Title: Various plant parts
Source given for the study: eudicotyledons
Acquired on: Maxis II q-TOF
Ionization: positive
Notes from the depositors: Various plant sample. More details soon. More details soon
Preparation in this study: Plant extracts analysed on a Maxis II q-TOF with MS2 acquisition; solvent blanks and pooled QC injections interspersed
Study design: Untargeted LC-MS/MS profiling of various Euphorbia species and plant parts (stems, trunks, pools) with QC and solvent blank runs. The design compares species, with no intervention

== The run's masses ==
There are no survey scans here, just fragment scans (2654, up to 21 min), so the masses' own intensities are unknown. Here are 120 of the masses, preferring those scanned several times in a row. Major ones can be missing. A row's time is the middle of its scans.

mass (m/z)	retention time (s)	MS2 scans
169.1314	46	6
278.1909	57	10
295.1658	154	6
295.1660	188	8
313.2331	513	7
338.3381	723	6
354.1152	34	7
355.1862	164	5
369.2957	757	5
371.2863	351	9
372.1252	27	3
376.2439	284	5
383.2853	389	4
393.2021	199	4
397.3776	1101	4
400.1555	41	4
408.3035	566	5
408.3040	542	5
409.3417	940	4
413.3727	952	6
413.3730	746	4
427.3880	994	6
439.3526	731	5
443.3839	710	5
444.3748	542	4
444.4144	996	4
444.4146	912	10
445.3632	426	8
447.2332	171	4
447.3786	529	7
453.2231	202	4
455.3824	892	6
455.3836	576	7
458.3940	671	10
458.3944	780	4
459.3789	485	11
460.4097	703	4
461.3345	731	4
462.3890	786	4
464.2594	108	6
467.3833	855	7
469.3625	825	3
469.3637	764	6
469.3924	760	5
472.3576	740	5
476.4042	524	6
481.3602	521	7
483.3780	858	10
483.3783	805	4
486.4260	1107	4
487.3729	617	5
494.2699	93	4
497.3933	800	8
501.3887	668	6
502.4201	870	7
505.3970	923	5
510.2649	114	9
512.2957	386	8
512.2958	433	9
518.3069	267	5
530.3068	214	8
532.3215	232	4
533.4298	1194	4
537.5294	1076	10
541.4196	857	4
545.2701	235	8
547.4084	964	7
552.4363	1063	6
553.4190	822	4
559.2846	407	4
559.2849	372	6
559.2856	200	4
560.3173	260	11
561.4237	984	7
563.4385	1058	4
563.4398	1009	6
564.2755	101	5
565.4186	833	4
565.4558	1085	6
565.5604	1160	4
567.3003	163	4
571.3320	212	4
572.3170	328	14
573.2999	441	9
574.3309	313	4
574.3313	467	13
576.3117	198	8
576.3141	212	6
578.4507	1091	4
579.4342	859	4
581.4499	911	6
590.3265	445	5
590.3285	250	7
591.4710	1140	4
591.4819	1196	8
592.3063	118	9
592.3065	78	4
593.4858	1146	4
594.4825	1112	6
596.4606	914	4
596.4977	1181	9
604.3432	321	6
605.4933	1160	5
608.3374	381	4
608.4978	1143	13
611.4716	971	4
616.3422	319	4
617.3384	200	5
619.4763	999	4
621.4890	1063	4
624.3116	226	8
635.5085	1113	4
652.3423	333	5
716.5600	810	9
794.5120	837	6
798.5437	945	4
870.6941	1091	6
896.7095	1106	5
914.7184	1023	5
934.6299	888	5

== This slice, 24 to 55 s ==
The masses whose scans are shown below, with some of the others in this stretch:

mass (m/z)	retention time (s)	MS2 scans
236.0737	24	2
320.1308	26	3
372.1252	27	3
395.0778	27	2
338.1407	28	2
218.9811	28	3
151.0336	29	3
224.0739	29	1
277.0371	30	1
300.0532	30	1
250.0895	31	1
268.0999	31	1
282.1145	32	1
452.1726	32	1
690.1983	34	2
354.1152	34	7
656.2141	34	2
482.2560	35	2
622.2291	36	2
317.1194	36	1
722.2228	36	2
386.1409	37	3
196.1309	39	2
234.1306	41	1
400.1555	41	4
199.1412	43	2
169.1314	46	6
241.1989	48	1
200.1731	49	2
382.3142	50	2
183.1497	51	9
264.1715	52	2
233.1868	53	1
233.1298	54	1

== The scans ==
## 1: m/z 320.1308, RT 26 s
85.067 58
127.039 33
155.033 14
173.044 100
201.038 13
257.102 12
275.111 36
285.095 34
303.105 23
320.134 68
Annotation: Neutral losses: NH3 to 303.105, H2O + NH3 to 285.095, CH3NO to 275.111.

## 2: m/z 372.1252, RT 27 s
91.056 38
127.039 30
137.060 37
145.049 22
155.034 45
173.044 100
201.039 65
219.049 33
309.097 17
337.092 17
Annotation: C16H22NO9+; most likely C16H18O9 as [M+NH4]+. No structure assigned.
Fragment ions: 127.039 = C6H7O3+; 137.060 = C8H9O2+; 145.049 = C6H9O4+; 155.034 = C7H7O4+; 173.044 = C7H9O5+; 201.039 = C8H9O6+; 219.049 = C8H11O7+; 309.097 = C15H17O7+ loss of CH5NO2; 337.092 = C16H17O8+ loss of H2O + NH3

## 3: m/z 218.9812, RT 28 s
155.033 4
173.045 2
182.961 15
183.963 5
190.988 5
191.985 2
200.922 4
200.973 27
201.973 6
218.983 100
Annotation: Likely inorganic or metal-containing ion.

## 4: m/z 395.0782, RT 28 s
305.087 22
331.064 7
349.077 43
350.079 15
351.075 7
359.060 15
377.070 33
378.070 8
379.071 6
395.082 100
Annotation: Neutral losses: H2O to 377.070, CH2O2 + H2O to 331.064.

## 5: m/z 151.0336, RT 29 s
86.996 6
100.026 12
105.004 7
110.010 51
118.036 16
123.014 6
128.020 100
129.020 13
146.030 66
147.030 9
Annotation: Probably not a sample metabolite as such: magnesium adduct ion, MgC5H7N2O2+.

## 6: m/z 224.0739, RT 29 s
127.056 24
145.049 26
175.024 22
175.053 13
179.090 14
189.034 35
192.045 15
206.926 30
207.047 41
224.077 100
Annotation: Neutral losses: NH3 to 207.047.

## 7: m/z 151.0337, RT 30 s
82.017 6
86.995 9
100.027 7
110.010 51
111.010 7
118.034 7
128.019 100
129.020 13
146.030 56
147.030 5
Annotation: Probably not a sample metabolite as such: magnesium adduct ion, MgC5H7N2O2+.

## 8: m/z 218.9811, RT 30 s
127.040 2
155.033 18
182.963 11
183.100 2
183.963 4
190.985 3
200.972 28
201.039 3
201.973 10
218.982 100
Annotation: Likely inorganic or metal-containing ion. A better scan would help confirm this.

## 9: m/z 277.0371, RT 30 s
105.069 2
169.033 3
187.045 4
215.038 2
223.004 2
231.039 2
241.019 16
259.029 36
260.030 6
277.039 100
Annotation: Formula candidates: C10H15O5P2+, score 0.09.

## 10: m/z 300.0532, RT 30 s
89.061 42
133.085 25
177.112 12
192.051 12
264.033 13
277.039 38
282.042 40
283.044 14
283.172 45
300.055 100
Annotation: Neutral losses: H2O to 282.042, 2 H2O to 264.033. Small ions: 89.061 C4H9O2+.

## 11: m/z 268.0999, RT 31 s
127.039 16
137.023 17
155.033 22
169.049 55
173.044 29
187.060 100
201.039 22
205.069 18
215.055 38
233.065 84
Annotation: Best ion formula, uncertain: C9H18NO8+. Another ion of the same compound would help confirm this.
Fragment ions: 127.039 = C6H7O3+; 137.023 = C7H5O3+; 155.033 = C7H7O4+; 169.049 = C8H9O4+; 173.044 = C7H9O5+; 187.060 = C8H11O5+; 201.039 = C8H9O6+; 205.069 = C8H13O6+ loss of CH5NO2; 215.055 = C9H11O6+ loss of 2 H2O + NH3; 233.065 = C9H13O7+ loss of H2O + NH3

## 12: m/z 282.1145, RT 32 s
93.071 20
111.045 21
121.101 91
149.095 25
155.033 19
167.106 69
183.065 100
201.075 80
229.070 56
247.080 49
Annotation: Small ions: 93.071 C7H9+.

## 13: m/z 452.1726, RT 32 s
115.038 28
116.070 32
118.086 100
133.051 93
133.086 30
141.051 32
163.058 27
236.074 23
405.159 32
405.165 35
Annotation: Best ion formula, uncertain: C18H30NO12+.
Fragment ions: 115.038 = C5H7O3+; 133.051 = C5H9O4+; 133.086 = C6H13O3+; 163.058 = C6H11O5+; 236.074 = C8H14NO7+

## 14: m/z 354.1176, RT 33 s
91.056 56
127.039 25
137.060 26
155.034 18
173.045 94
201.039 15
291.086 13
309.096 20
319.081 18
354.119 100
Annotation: Best ion formula, uncertain: C16H20NO8+. Another ion of the same compound would help confirm this.
Fragment ions: 127.039 = C6H7O3+; 137.060 = C8H9O2+; 155.034 = C7H7O4+; 173.045 = C7H9O5+; 201.039 = C8H9O6+; 291.086 = C15H15O6+ loss of CH5NO2; 309.096 = C15H17O7+ loss of CH3NO; 319.081 = C16H15O7+ loss of H2O + NH3; 354.119 = precursor

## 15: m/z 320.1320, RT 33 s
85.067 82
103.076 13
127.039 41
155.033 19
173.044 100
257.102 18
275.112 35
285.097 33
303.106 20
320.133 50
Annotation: Neutral losses: NH3 to 303.106, H2O + NH3 to 285.097, CH3NO to 275.112.

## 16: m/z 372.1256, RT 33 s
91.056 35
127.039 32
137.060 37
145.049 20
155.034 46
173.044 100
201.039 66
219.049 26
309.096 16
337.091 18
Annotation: C16H22NO9+; most likely C16H18O9 as [M+NH4]+. No structure assigned.
Fragment ions: 91.056 = C7H7+; 127.039 = C6H7O3+; 137.060 = C8H9O2+; 145.049 = C6H9O4+; 155.034 = C7H7O4+; 173.044 = C7H9O5+; 201.039 = C8H9O6+; 219.049 = C8H11O7+; 309.096 = C15H17O7+ loss of CH5NO2; 337.091 = C16H17O8+ loss of H2O + NH3

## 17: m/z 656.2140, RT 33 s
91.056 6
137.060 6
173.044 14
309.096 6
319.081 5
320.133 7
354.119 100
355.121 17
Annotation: Formula candidates: C36H34NO11+, score 0.18; C29H38NO16+, score 0.15; C31H39NNaO11S+, score 0.08.

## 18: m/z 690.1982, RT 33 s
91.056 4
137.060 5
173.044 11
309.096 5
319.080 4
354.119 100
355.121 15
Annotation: Formula candidates: C32H36NO16+, score 0.10.

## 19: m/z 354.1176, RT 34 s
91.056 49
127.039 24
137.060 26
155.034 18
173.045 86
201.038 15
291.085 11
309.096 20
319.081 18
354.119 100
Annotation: Best ion formula, uncertain: C16H20NO8+. Another ion of the same compound would help confirm this.
Fragment ions: 127.039 = C6H7O3+; 137.060 = C8H9O2+; 155.034 = C7H7O4+; 173.045 = C7H9O5+; 201.038 = C8H9O6+; 291.085 = C15H15O6+ loss of CH5NO2; 309.096 = C15H17O7+ loss of CH3NO; 319.081 = C16H15O7+ loss of H2O + NH3; 354.119 = precursor

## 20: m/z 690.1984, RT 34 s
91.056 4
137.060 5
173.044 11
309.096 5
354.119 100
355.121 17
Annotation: Formula candidates: C25H41NO19P+, score 0.11.

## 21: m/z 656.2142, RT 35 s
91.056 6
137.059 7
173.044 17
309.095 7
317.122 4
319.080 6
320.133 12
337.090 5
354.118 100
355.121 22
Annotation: Formula candidates: C29H38NO16+, score 0.12; C36H34NO11+, score 0.11.

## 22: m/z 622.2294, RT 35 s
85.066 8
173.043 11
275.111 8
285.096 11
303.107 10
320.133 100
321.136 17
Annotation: Formula candidates: C33H36NO11+, score 0.09; C26H40NO16+, score 0.09.

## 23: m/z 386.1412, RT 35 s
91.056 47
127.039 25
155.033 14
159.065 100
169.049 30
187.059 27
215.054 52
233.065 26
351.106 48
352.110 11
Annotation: Formula candidates: C21H24NO4S+, score 0.48. Neutral losses: H2O + NH3 to 351.106.

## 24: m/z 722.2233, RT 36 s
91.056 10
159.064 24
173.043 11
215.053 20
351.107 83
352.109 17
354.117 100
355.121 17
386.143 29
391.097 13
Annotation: Formula candidates: C40H36NO12+, score 0.14.

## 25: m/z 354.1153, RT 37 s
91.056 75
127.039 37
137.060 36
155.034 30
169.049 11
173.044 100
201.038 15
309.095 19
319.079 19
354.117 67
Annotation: Formula candidates: C14H21NNaO8+, score 0.31; C16H20NO8+, score 0.20. Neutral losses: H2O + NH3 to 319.079, CH3NO to 309.095.

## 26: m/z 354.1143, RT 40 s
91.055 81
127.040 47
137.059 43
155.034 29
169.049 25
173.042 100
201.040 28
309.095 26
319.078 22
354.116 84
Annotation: Formula candidates: C12H24N3O5S2+, score 0.24. Neutral losses: H2O + NH3 to 319.078, CH3NO to 309.095.

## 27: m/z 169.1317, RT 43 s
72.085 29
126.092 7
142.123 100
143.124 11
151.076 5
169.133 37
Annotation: C9H17N2O+; most likely C9H16N2O as [M+H]+. No structure assigned. A better scan would help confirm this.
Fragment ions: 126.092 = C7H12NO+ loss of C2H5N; 142.123 = C8H16NO+ loss of HCN; 169.133 = precursor

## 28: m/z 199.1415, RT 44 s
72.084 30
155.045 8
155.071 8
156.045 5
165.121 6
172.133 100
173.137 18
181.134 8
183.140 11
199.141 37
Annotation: Best ion formula, uncertain: C10H19N2O2+. Another ion of the same compound would help confirm this.
Fragment ions: 172.133 = C9H18NO2+ loss of HCN; 181.134 = C10H17N2O+ loss of H2O; 199.141 = precursor

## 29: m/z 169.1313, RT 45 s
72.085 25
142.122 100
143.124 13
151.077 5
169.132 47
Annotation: C9H17N2O+; most likely C9H16N2O as [M+H]+. No structure assigned. A better scan would help confirm this.
Fragment ions: 142.122 = C8H16NO+ loss of HCN; 169.132 = precursor

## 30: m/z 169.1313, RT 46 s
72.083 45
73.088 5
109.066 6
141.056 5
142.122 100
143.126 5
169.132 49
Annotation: C9H17N2O+; most likely C9H16N2O as [M+H]+. No structure assigned.
Fragment ions: 109.066 = C7H9O+ loss of C2H8N2; 142.122 = C8H16NO+ loss of HCN; 169.132 = precursor

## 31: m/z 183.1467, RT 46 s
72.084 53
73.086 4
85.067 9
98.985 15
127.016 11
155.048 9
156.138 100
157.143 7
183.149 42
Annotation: C10H19N2O+; most likely C10H18N2O as [M+H]+. No structure assigned. A better scan would help confirm this.
Fragment ions: 85.067 = C5H9O+ loss of C5H10N2; 156.138 = C9H18NO+ loss of HCN; 183.149 = precursor

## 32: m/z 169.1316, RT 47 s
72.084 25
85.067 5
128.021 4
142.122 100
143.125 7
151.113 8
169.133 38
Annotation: C9H17N2O+; most likely C9H16N2O as [M+H]+. No structure assigned.
Fragment ions: 85.067 = C5H9O+ loss of C4H8N2; 142.122 = C8H16NO+ loss of HCN; 169.133 = precursor

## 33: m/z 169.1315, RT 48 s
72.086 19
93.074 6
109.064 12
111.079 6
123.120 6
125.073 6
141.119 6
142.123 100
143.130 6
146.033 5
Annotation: C9H17N2O+; most likely C9H16N2O as [M+H]+. No structure assigned. A better scan would help confirm this.
Fragment ions: 109.064 = C7H9O+ loss of C2H8N2; 111.079 = C7H11O+ loss of C2H6N2; 142.123 = C8H16NO+ loss of HCN

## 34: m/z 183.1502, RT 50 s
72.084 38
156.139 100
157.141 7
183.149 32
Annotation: Best ion formula, uncertain: C10H19N2O+.
Fragment ions: 156.139 = C9H18NO+ loss of HCN; 183.149 = precursor

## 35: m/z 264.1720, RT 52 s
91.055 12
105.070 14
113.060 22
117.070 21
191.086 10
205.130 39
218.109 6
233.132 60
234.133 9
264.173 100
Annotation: The ion is C19H22N+. Class: Dibenzocycloheptenes. A better scan would help confirm this.
Fragment ions: 91.055 = C7H7+; 105.070 = C8H9+; 117.070 = C9H9+; 191.086 = C15H11+ loss of C4H11N; 233.132 = C18H17+ loss of CH5N; 264.173 = precursor

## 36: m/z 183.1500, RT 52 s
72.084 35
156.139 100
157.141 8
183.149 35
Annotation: Best ion formula, uncertain: C10H19N2O+.
Fragment ions: 156.139 = C9H18NO+ loss of HCN; 183.149 = precursor

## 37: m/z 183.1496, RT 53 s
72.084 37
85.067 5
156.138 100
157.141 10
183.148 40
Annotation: Best ion formula, uncertain: C10H19N2O+.
Fragment ions: 156.138 = C9H18NO+ loss of HCN; 183.148 = precursor

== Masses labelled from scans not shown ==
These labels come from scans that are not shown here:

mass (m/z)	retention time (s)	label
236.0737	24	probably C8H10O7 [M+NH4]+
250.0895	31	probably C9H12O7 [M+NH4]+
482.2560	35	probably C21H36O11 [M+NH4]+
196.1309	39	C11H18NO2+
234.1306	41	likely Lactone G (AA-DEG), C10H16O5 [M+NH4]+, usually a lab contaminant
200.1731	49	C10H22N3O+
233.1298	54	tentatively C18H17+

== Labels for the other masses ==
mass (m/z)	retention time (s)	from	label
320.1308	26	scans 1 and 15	unknown
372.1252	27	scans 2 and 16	probably C16H18O9 [M+NH4]+
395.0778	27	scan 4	unknown
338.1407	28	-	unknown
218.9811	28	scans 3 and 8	probably an inorganic or metal-containing ion
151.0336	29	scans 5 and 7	probably a magnesium adduct ion
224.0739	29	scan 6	unknown
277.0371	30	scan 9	unknown
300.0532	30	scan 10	unknown
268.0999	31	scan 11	tentatively C9H18NO8+
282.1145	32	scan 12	unknown
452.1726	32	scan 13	tentatively C18H30NO12+
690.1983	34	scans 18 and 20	unknown
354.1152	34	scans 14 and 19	tentatively C16H20NO8+
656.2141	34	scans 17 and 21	unknown
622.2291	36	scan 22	unknown
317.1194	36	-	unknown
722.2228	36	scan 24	unknown
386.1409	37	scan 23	unknown
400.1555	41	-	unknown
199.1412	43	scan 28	tentatively C10H19N2O2+
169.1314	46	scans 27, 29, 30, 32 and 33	probably C9H16N2O [M+H]+
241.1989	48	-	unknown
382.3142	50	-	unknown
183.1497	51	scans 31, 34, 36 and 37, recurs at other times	probably C10H18N2O [M+H]+ (perhaps background, or a peak's tail)
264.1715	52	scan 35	probably C19H22N+
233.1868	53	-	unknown